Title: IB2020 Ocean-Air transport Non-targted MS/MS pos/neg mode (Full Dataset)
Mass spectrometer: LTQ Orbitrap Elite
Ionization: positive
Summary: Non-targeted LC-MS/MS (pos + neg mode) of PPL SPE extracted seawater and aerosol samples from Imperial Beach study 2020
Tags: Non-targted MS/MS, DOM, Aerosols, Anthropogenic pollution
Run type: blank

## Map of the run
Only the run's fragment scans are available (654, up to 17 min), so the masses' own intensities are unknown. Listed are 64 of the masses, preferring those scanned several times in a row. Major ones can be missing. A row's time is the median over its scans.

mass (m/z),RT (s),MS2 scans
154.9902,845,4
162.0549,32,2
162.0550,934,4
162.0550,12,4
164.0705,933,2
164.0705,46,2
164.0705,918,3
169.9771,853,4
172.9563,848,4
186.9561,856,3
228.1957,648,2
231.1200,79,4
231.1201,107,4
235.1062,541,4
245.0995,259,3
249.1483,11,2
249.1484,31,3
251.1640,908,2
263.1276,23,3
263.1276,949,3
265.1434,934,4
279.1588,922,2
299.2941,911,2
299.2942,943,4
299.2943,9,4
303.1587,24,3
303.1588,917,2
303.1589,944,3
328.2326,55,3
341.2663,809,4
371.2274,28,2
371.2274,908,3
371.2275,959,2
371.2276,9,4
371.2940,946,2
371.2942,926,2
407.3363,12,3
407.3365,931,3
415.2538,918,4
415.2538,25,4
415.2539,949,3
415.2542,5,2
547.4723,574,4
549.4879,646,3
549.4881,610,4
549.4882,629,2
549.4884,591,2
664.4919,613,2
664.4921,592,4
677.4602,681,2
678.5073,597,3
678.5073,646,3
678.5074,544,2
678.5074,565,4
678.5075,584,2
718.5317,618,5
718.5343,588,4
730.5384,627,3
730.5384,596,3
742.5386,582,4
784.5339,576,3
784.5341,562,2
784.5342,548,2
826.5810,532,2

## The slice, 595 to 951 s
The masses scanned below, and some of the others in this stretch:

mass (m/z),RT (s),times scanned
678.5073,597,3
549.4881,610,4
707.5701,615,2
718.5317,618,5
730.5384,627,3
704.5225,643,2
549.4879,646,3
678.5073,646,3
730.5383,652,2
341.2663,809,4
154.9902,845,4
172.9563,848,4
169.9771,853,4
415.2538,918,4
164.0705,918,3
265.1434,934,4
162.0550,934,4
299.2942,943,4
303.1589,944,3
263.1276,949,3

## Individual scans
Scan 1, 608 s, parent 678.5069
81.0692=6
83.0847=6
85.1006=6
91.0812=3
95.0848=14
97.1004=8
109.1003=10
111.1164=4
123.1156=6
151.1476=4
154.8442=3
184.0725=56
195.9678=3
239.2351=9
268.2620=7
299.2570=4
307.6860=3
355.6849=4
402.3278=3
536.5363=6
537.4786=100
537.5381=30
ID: Level 3: PC 28:0 | C36H72NO8P | [M+H]+.
Annotated peaks: 536.5363 C35H70NO2+ (CH3O6P lost); 268.2620 C17H34NO+; 239.2351 C16H31O+; 184.0725 C5H15NO4P+; 151.1476 C11H19+; 123.1156 C9H15+; 109.1003 C8H13+; 97.1004 C7H13+; 95.0848 C7H11+; 85.1006 C6H13+; 83.0847 C6H11+; 81.0692 C6H9+

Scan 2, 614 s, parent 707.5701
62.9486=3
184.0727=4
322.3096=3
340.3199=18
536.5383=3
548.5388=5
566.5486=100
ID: Ion C38H80N2O7P+, likely [M+H]+ of C38H79N2O7P; structure open. Confidence 0.97.
Annotated peaks: 566.5486 C36H72NO3+ (C2H8NO4P lost); 548.5388 C36H70NO2+; 340.3199 C21H42NO2+; 184.0727 C5H15NO4P+

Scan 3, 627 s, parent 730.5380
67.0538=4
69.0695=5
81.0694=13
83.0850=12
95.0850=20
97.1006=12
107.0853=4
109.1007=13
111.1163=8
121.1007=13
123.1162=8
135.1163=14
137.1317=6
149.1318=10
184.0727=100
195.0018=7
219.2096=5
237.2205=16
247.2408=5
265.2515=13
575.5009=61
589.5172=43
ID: The ion is C40H77NO8P+. Confidence 0.99.
Annotated peaks: 589.5172 C38H69O4+ (C2H8NO4P lost); 575.5009 C37H67O4+ (C3H10NO4P lost); 265.2515 C18H33O+; 247.2408 C18H31+; 237.2205 C16H29O+; 219.2096 C16H27+; 184.0727 C5H15NO4P+; 149.1318 C11H17+; 137.1317 C10H17+; 135.1163 C10H15+; 123.1162 C9H15+; 121.1007 C9H13+; 111.1163 C8H15+; 109.1007 C8H13+; 107.0853 C8H11+; 97.1006 C7H13+; 95.0850 C7H11+; 83.0850 C6H11+; 81.0694 C6H9+; 69.0695 C5H9+; 67.0538 C5H7+

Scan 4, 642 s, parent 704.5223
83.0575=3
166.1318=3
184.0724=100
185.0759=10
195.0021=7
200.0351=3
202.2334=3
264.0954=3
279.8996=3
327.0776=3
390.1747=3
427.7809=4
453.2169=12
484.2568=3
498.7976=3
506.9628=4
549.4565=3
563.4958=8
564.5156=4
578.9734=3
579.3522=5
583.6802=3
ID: Formula only (level 4): ion C38H75NO8P+; adduct uncertain.
Annotated peaks: 184.0724 C5H15NO4P+

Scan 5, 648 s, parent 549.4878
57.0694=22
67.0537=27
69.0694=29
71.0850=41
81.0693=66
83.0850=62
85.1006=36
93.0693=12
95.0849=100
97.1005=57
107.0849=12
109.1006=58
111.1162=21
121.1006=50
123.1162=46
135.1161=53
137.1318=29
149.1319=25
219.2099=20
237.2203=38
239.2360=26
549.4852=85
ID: Ion C35H65O4+, likely [M+H-H2O]+ of C35H66O5; structure open. Confidence 0.90. Class: Glycerolipids.
Annotated peaks: 549.4852 C35H65O4+ precursor; 239.2360 C16H31O+; 237.2203 C16H29O+; 219.2099 C16H27+; 149.1319 C11H17+; 137.1318 C10H17+; 135.1161 C10H15+; 123.1162 C9H15+; 121.1006 C9H13+; 111.1162 C8H15+; 109.1006 C8H13+; 107.0849 C8H11+; 97.1005 C7H13+; 95.0849 C7H11+; 93.0693 C7H9+; 85.1006 C6H13+; 83.0850 C6H11+; 81.0693 C6H9+; 71.0850 C5H11+; 69.0694 C5H9+; 67.0537 C5H7+; 57.0694 C4H9+

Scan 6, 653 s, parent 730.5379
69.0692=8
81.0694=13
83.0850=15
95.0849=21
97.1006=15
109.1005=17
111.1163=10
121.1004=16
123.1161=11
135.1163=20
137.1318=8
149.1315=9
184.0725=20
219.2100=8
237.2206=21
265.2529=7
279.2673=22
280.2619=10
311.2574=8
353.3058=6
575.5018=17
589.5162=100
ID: The ion is C40H77NO8P+. Confidence 1.00.
Annotated peaks: 589.5162 C38H69O4+ (C2H8NO4P lost); 575.5018 C37H67O4+ (C3H10NO4P lost); 311.2574 C19H35O3+; 280.2619 C18H34NO+; 279.2673 C19H35O+; 237.2206 C16H29O+; 219.2100 C16H27+; 184.0725 C5H15NO4P+; 149.1315 C11H17+; 137.1318 C10H17+; 135.1163 C10H15+; 123.1161 C9H15+; 121.1004 C9H13+; 111.1163 C8H15+; 109.1005 C8H13+; 97.1006 C7H13+; 95.0849 C7H11+; 83.0850 C6H11+; 81.0694 C6H9+; 69.0692 C5H9+

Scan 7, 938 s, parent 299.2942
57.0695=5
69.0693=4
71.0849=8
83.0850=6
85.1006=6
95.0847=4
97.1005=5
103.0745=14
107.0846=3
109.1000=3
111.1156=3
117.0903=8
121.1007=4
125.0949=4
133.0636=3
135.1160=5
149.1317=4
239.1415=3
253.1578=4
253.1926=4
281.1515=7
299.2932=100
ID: Ion C19H39O2+, likely [M+H]+ of C19H38O2; structure open. Confidence 0.97.
Annotated peaks: 299.2932 C19H39O2+ precursor; 149.1317 C11H17+; 135.1160 C10H15+; 125.0949 C8H13O+; 121.1007 C9H13+; 117.0903 C6H13O2+ (C13H26 lost); 111.1156 C8H15+ (C11H24O2 lost); 109.1000 C8H13+; 107.0846 C8H11+; 103.0745 C5H11O2+ (C14H28 lost); 97.1005 C7H13+; 95.0847 C7H11+; 85.1006 C6H13+; 83.0850 C6H11+; 71.0849 C5H11+; 69.0693 C5H9+; 57.0695 C4H9+
Possible structures for C19H38O2 [M+H]+ (probability): Methyl stearate, CCCCCCCCCCCCCCCCCC(=O)OC 0.21; other 0.79

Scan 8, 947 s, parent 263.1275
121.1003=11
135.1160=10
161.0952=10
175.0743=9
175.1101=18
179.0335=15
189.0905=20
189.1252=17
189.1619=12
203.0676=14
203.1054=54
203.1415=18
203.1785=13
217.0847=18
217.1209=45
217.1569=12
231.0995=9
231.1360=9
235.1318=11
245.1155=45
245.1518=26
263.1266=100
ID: The ion is C15H19O4+. Confidence 1.00.
Annotated peaks: 263.1266 C15H19O4+ precursor; 245.1155 C15H17O3+ (H2O lost); 235.1318 C14H19O3+ (CO lost); 231.0995 C14H15O3+ (CH4O lost); 217.1209 C14H17O2+ (CH2O2 lost); 217.0847 C13H13O3+ (C2H6O lost); 203.1054 C13H15O2+ (C2H4O2 lost); 189.0905 C12H13O2+ (C3H6O2 lost); 179.0335 C9H7O4+ (C6H12 lost); 175.1101 C12H15O+ (C3H4O3 lost); 175.0743 C11H11O2+ (C4H8O2 lost); 161.0952 C11H13O+ (C4H6O3 lost); 135.1160 C10H15+ (C5H4O4 lost); 121.1003 C9H13+ (C6H6O4 lost)

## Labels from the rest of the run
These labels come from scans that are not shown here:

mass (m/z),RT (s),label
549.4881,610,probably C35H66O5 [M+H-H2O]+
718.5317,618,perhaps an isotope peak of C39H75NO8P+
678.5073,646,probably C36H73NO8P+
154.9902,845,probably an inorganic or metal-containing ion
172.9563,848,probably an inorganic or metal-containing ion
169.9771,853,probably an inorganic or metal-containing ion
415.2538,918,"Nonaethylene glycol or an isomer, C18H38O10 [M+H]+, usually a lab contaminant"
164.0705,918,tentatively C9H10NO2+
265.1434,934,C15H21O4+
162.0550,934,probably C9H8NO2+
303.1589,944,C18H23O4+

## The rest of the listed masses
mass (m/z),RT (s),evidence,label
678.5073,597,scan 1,"PC 28:0, C36H72NO8P [M+H]+"
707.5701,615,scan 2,probably C38H79N2O7P [M+H]+
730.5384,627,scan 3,C40H77NO8P+
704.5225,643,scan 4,C38H75NO8P+
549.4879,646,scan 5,probably C35H66O5 [M+H-H2O]+
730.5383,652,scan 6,C40H77NO8P+
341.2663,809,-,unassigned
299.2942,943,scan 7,probably C19H38O2 [M+H]+
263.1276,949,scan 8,C15H19O4+